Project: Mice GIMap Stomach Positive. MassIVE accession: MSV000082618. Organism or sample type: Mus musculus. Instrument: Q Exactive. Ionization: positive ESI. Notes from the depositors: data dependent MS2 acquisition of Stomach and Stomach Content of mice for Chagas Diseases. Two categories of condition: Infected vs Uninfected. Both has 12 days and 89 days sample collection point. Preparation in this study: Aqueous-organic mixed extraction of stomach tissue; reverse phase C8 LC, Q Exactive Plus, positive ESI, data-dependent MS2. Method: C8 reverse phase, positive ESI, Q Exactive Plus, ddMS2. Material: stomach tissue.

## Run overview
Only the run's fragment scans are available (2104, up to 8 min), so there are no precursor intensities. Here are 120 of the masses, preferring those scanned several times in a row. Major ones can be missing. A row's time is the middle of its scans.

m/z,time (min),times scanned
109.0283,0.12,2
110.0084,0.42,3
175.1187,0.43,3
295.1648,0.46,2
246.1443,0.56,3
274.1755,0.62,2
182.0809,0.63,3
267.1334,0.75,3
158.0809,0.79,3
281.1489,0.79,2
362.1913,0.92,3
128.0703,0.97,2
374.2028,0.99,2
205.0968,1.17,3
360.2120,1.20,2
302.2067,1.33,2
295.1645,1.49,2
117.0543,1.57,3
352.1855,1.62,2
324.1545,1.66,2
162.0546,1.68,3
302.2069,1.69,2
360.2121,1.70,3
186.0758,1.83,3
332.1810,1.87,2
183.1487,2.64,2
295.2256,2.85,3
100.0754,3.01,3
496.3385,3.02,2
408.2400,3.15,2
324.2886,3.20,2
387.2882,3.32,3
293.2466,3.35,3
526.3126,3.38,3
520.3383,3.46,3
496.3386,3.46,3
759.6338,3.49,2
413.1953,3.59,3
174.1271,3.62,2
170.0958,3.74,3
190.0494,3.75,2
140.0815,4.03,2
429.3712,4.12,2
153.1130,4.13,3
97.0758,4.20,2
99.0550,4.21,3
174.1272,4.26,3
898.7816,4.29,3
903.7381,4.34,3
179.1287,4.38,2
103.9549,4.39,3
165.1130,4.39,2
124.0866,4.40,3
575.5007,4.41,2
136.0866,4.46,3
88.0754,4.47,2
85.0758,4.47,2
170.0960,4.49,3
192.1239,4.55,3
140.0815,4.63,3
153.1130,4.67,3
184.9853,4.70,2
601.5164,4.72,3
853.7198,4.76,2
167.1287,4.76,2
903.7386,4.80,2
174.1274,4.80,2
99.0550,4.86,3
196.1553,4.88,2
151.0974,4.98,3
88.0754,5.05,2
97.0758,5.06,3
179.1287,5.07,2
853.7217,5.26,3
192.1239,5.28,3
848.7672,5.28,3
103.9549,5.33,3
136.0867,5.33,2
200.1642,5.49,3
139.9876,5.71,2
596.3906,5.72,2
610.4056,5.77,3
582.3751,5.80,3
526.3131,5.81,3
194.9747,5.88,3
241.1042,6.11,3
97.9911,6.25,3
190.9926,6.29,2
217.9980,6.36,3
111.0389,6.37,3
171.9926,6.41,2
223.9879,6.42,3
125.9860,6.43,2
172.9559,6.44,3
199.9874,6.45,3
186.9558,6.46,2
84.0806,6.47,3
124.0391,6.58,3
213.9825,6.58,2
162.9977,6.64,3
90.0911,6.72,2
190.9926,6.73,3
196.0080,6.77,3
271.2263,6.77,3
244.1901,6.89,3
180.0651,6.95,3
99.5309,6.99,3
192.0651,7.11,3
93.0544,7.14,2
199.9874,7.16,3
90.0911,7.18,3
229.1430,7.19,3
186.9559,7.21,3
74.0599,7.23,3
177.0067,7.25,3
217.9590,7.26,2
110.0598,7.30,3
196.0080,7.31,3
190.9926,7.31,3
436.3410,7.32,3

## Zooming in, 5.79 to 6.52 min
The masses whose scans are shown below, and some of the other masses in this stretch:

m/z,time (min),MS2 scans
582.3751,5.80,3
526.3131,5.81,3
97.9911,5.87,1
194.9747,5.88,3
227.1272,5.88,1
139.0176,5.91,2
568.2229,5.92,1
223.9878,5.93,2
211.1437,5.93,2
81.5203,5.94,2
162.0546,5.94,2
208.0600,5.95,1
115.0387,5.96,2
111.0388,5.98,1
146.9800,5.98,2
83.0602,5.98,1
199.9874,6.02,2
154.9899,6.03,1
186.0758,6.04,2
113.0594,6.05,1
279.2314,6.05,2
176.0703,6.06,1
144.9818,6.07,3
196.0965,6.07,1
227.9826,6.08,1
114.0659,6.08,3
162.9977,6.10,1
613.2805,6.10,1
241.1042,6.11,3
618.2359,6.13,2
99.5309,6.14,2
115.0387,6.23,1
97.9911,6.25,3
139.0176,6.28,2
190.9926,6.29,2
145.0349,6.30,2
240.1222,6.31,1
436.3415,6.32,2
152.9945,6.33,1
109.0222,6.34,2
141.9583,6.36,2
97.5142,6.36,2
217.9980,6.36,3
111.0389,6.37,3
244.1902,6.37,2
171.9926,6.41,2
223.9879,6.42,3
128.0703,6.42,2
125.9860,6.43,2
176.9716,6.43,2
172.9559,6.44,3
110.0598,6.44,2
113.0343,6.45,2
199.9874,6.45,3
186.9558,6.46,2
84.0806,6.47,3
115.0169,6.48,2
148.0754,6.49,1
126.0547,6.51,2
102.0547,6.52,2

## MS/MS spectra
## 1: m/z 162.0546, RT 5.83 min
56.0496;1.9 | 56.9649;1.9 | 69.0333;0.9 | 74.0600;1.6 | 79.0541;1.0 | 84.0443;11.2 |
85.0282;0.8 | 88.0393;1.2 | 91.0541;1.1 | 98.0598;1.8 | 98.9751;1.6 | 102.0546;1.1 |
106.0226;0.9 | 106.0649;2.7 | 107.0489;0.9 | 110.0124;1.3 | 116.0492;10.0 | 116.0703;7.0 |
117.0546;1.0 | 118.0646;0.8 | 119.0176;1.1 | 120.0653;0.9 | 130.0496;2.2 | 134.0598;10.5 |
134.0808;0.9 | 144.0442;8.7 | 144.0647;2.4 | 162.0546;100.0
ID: Likely formula C9H7NO2 ([M+H]+, ion C9H8NO2+).

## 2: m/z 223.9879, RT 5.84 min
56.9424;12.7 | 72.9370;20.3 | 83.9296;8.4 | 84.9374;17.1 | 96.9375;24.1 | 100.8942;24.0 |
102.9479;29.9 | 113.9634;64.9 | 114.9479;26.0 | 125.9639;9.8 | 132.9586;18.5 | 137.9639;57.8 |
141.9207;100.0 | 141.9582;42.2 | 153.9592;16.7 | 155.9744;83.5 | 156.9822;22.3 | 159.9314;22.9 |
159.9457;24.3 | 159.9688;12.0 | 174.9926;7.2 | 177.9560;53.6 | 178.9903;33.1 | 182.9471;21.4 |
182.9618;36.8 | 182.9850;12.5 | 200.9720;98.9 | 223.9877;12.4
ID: Reads as inorganic or metal-containing ion. (p = 0.80)

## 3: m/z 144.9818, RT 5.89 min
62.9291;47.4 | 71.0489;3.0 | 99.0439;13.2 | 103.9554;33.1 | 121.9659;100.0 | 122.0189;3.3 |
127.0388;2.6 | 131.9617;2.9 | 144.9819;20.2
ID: Reads as inorganic or metal-containing ion. This scan alone may not settle the call. (p = 0.78)

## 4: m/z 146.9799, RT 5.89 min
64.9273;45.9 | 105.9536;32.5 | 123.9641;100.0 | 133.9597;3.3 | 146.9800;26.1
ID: Reads as inorganic or metal-containing ion. (p = 0.80)

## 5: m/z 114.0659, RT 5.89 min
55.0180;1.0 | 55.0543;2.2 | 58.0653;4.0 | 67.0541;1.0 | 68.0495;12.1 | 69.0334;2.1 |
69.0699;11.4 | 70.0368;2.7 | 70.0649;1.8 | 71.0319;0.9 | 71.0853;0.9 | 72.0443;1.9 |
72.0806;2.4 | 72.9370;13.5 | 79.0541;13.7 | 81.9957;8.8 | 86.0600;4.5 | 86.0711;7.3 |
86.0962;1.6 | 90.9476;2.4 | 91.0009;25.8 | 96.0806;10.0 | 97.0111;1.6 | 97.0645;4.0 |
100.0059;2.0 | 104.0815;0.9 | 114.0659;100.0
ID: Composition C4H8N3O+; not identified further. This scan alone may not settle the call.

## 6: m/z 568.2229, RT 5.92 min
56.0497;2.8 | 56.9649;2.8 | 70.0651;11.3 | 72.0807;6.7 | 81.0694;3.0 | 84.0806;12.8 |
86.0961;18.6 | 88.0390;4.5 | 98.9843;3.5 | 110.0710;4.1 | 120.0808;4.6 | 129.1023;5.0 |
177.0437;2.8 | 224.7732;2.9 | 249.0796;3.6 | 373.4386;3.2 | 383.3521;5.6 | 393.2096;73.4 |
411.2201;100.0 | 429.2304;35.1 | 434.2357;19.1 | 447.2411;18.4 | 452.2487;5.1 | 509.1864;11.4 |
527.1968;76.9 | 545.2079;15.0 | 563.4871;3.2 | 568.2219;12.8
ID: Fragments with one fitting formula: 129.1023 C6H13N2O+, 86.0961 C5H12N+, 84.0806 C5H10N+, 72.0807 C4H10N+, 70.0651 C4H8N+.

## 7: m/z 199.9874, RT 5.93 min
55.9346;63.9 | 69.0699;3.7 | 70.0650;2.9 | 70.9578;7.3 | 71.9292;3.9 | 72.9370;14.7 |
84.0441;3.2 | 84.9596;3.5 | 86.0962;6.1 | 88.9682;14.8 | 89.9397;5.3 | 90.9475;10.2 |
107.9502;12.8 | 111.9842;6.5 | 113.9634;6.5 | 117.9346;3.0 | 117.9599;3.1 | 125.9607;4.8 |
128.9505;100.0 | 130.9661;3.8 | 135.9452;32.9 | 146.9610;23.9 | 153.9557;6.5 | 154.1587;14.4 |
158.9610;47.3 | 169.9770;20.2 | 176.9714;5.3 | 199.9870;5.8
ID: Reads as inorganic or metal-containing ion. (p = 0.80)

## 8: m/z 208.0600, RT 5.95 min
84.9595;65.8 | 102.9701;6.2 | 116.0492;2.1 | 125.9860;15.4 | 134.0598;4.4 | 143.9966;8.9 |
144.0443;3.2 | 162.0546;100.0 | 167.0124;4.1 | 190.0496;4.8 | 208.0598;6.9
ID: Likely formula C10H9NO4 ([M+H]+, ion C10H10NO4+). (p = 0.95). Class: Indoles and derivatives.
Possible structures for C10H9NO4 [M+H]+ (probability): 2-(6-hydroxy-2-oxo-1,3-dihydroindol-3-yl)acetic acid, O=C(O)CC1C(=O)Nc2cc(O)ccc21 (9%) | 2-(7-hydroxy-2-oxo-1,3-dihydroindol-3-yl)acetic acid, O=C(O)CC1C(=O)Nc2c(O)cccc21 (6%) | 2-(5-hydroxy-2-oxo-1,3-dihydroindol-3-yl)acetic acid, O=C(O)CC1C(=O)Nc2ccc(O)cc21 (in silico) (4%) | 2-(5,6-dihydroxy-1H-indol-3-yl)acetic acid, O=C(O)Cc1c[nH]c2cc(O)c(O)cc12 (3%) | something else (78%)
Peak formulas, by exact mass: 208.0598: precursor | 190.0496: C10H8NO3+ (H2O lost) | 162.0546: C9H8NO2+ (CH2O2 lost) | 134.0598: C8H8NO+ (C2H2O3 lost)

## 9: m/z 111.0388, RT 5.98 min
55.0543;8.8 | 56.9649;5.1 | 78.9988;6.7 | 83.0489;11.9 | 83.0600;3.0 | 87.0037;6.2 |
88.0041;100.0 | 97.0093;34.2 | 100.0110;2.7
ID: No confident match or formula.

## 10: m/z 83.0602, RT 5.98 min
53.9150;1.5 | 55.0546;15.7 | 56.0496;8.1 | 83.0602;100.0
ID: Likely formula C4H6N2 ([M+H]+, ion C4H7N2+).

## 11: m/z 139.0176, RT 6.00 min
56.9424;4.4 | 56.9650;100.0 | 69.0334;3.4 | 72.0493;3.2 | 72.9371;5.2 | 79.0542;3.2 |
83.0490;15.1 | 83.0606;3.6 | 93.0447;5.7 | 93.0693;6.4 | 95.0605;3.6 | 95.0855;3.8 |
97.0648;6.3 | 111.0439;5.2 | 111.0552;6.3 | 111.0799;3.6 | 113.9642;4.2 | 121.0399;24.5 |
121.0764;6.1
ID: Probably not a sample metabolite as such: calcium adduct ion, CaC4H7N2O+. This scan alone may not settle the call. (p = 0.90)

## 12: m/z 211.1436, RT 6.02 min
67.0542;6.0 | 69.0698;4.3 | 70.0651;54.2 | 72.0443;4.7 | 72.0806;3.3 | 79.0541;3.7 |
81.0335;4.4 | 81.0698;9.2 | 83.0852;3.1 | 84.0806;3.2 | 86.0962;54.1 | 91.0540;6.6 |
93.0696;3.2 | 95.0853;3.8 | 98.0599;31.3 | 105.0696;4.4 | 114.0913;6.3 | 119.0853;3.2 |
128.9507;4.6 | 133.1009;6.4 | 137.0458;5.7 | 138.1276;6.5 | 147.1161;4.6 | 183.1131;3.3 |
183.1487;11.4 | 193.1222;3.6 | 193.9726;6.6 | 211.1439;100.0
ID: Tentative: Cyclo(proline-leucine) (C11H18N2O2, [M+H]+), CC(C)CC1NC(=O)C2CCCN2C1=O, or a close isomer. Belongs to Organic acids and derivatives > Carboxylic acids and derivatives.
Peak formulas, by exact mass: 211.1439: precursor | 183.1487: C10H19N2O+ (CO lost) | 138.1276: C9H16N+ (C2H3NO2 lost) | 114.0913: C6H12NO+ (C5H7NO lost) | 98.0599: C5H8NO+ | 86.0962: C5H12N+ | 72.0443: C3H6NO+ | 70.0651: C4H8N+

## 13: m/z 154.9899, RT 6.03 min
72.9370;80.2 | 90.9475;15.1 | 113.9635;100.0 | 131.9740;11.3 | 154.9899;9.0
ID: Reads as inorganic or metal-containing ion. (p = 0.80)

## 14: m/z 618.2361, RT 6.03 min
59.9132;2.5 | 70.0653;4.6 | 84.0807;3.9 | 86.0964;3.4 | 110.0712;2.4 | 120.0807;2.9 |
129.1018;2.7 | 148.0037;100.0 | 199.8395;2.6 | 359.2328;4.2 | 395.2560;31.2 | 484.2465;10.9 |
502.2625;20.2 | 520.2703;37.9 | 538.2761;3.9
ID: Tentatively 3-Sulfocholyltaurine, CC(CCC(=O)NCCS(=O)(=O)O)C1CCC2C3C(O)CC4CC(OS(=O)(=O)O)CCC4(C)C3CC(O)C12C or a related isomer (C26H45NO10S2, [M+Na]+). (p = 0.51). Class: Steroids and steroid derivatives.
Possible structures for C26H45NO10S2 [M+Na]+ (probability): 3-Sulfocholyltaurine, CC(CCC(=O)NCCS(=O)(=O)O)C1CCC2C3C(O)CC4CC(OS(=O)(=O)O)CCC4(C)C3CC(O)C12C (14%) | CC(CCC(=O)NCCS(=O)(=O)O)C1CCC2C3C(OS(=O)(=O)O)CC4CC(O)CCC4(C)C3CC(O)C12C (9%) | CC(CCC(=O)NCCS(=O)(=O)O)C1CCC2C3C(OS(=O)(=O)O)C(O)C4CC(O)CCC4(C)C3CCC12C (7%) | something else (70%)
Peak formulas, by exact mass: 520.2703: C26H43NNaO6S+ (H2O4S lost) | 148.0037: C2H7NNaO3S+ | 70.0653: C4H8N+

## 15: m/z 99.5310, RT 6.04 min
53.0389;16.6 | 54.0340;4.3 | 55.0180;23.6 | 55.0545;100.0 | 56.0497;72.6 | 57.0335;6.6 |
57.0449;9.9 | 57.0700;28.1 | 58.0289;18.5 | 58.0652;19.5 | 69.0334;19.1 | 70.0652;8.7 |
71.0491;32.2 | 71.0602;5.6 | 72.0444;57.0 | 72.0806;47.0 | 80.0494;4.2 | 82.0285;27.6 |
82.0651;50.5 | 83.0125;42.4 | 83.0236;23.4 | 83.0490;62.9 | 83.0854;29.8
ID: Unassigned.

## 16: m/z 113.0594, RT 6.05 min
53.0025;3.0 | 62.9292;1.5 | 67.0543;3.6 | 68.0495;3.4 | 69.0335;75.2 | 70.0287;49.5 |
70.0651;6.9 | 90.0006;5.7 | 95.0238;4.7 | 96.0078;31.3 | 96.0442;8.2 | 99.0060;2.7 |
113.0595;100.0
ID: Composition C6H9O2+; not identified further.

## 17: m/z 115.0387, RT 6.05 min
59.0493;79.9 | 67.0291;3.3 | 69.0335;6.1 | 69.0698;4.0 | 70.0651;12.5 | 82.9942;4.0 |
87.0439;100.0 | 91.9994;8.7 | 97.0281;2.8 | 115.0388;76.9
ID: Neutral losses: CO to 87.0439. Fragments with one fitting formula: 87.0439 C4H7O2+, 69.0335 C4H5O+, 59.0493 C3H7O+.

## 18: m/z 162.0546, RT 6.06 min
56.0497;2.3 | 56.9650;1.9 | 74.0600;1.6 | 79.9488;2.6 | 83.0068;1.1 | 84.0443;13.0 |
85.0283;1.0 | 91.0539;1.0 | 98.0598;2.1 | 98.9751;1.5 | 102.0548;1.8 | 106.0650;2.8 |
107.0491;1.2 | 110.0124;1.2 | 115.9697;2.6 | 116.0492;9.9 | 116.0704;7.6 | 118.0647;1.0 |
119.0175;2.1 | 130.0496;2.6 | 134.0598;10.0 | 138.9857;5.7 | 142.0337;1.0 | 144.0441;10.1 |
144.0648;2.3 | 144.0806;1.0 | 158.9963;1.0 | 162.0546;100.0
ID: Likely formula C9H7NO2 ([M+H]+, ion C9H8NO2+).

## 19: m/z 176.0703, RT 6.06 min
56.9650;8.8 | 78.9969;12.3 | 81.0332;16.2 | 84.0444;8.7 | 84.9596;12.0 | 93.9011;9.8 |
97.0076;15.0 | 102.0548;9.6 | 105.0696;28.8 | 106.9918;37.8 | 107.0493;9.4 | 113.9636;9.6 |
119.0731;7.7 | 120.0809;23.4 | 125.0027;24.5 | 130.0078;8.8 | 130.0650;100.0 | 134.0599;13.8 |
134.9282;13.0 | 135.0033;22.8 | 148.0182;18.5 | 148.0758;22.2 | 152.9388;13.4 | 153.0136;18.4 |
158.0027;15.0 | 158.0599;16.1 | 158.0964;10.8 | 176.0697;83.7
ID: Composition C10H10NO2+; not identified further. (p = 0.99).
Peak formulas, by exact mass: 176.0697: precursor | 158.0599: C10H8NO+ (H2O lost) | 148.0758: C9H10NO+ (CO lost) | 134.0599: C8H8NO+ (C2H2O lost) | 130.0650: C9H8N+ (CH2O2 lost) | 120.0809: C8H10N+ (C2O2 lost) | 107.0493: C7H7O+ (C3H3NO lost) | 105.0696: C8H9+ (C2HNO2 lost) | 84.0444: C4H6NO+ (C6H4O lost) | 81.0332: C5H5O+ (C5H5NO lost)

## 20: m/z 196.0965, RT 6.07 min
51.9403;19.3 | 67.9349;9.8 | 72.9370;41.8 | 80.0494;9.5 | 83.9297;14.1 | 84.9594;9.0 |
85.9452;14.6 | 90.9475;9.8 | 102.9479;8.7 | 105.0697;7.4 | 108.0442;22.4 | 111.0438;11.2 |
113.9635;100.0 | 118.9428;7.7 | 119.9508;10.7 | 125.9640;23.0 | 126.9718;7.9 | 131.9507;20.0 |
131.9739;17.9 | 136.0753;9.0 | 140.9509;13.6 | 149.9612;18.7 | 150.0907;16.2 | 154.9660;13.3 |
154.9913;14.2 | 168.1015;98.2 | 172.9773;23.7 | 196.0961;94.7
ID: Tentative composition C10H14NO3+. Much of the strong signal is not assigned to this ion.

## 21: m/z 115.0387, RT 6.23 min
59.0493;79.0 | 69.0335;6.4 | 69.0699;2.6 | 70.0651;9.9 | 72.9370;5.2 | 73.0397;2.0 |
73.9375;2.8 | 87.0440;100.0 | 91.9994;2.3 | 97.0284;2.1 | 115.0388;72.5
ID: Composition C5H7O3+; not identified further. May be an in-source fragment. (p = 1.00).
Peak formulas, by exact mass: 115.0388: precursor | 87.0440: C4H7O2+ (CO lost) | 69.0335: C4H5O+ (CH2O2 lost) | 59.0493: C3H7O+ (C2O2 lost)

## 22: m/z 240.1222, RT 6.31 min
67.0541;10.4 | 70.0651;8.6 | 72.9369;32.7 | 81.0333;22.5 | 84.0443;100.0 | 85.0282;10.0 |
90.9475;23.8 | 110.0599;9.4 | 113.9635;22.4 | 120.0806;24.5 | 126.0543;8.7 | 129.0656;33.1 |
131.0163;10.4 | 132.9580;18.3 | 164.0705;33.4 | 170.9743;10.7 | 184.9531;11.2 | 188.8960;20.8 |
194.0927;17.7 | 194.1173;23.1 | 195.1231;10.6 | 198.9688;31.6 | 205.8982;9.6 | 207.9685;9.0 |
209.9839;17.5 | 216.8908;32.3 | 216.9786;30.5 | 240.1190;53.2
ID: Neutral losses: CH2O2 to 194.1173. Fragments with one fitting formula: 120.0806 C8H10N+, 110.0599 C6H8NO+, 85.0282 C4H5O2+, 84.0443 C4H6NO+, 81.0333 C5H5O+, 70.0651 C4H8N+, 67.0541 C5H7+.

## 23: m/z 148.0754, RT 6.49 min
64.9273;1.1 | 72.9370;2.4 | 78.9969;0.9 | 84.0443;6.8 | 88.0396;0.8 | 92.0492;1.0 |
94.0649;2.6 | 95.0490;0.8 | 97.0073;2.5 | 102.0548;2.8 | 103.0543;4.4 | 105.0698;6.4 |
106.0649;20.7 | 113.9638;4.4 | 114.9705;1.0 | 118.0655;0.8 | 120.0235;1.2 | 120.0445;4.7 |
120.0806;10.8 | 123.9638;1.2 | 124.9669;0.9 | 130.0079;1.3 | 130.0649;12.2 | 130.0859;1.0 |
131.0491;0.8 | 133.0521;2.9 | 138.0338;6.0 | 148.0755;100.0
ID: Tentatively O=C1CCc2ccccc2N1 or a related isomer (C9H9NO, [M+H]+). (p = 0.52). Class: Quinolines and derivatives.
Possible structures for C9H9NO [M+H]+ (probability): O=C1CCc2ccccc2N1 (39%) | something else (61%)
Peak formulas, by exact mass: 148.0755: precursor | 133.0521: C8H7NO+• | 130.0649: C9H8N+ (H2O lost) | 120.0806: C8H10N+ (CO lost) | 120.0445: C7H6NO+ (C2H4 lost) | 106.0649: C7H8N+ (C2H2O lost) | 105.0698: C8H9+ (HNCO lost) | 103.0543: C8H7+ (CH3NO lost) | 94.0649: C6H8N+ (C3H2O lost) | 92.0492: C6H6N+ (C3H4O lost) | 84.0443: C4H6NO+ (C5H4 lost)

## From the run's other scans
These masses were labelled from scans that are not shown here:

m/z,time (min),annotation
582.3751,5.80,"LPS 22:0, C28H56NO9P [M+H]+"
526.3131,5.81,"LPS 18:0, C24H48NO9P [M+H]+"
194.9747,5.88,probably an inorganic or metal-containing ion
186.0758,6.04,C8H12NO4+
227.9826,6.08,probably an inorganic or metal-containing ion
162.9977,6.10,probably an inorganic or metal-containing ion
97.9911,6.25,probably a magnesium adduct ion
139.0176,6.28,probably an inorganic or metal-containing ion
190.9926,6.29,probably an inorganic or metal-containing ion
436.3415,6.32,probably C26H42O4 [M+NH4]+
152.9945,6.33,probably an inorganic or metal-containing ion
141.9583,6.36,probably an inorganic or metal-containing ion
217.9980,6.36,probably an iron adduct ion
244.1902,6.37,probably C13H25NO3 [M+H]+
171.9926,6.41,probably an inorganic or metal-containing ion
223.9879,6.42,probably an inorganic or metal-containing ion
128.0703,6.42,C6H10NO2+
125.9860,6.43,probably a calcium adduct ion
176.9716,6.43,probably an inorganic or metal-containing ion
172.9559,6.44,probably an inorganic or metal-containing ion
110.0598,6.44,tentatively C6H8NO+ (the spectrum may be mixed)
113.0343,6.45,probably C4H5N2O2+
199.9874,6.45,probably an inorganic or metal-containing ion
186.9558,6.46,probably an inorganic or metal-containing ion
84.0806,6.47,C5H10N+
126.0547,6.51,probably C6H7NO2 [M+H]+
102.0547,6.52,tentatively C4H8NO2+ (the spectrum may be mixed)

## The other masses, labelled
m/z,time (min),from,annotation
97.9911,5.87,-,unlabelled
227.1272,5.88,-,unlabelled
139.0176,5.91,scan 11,probably a calcium adduct ion
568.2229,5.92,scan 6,unlabelled
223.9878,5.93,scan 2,probably an inorganic or metal-containing ion
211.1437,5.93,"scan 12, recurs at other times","tentatively Cyclo(proline-leucine) or an isomer, C11H18N2O2 [M+H]+ (perhaps background, or a peak's tail)"
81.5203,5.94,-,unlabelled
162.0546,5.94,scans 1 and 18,probably C9H7NO2 [M+H]+
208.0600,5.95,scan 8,probably C10H9NO4 [M+H]+
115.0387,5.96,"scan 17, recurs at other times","unlabelled (perhaps background, or a peak's tail)"
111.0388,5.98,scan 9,unlabelled
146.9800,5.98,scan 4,probably an inorganic or metal-containing ion
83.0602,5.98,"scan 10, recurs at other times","probably C4H6N2 [M+H]+ (perhaps background, or a peak's tail)"
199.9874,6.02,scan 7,probably an inorganic or metal-containing ion
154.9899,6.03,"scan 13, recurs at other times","probably an inorganic or metal-containing ion (perhaps background, or a peak's tail)"
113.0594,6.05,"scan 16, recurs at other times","probably C6H9O2+ (perhaps background, or a peak's tail)"
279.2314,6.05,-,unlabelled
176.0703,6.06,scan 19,C10H10NO2+
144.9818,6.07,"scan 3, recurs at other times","probably an inorganic or metal-containing ion (perhaps background, or a peak's tail)"
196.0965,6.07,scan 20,tentatively C10H14NO3+ (the spectrum may be mixed)
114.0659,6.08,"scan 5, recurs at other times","probably C4H8N3O+ (perhaps background, or a peak's tail)"
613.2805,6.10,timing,probably [M+NH4]+ of the molecule that gives 618.2359 (tentatively 3-Sulfocholyltaurine or an isomer)
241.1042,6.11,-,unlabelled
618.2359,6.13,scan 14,"tentatively 3-Sulfocholyltaurine or an isomer, C26H45NO10S2 [M+Na]+"
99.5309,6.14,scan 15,unlabelled
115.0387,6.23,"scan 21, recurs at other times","C5H7O3+ (perhaps background, or a peak's tail)"
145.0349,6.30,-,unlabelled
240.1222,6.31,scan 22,unlabelled
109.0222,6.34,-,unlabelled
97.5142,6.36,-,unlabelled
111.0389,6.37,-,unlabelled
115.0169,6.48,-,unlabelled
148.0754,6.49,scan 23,"tentatively O=C1CCc2ccccc2N1 or an isomer, C9H9NO [M+H]+"

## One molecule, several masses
- At 6.13 min, 2 masses probably come from one molecule, tentatively 3-Sulfocholyltaurine or an isomer (C26H45NO10S2): 618.2359 [M+Na]+ and 613.2805 [M+NH4]+.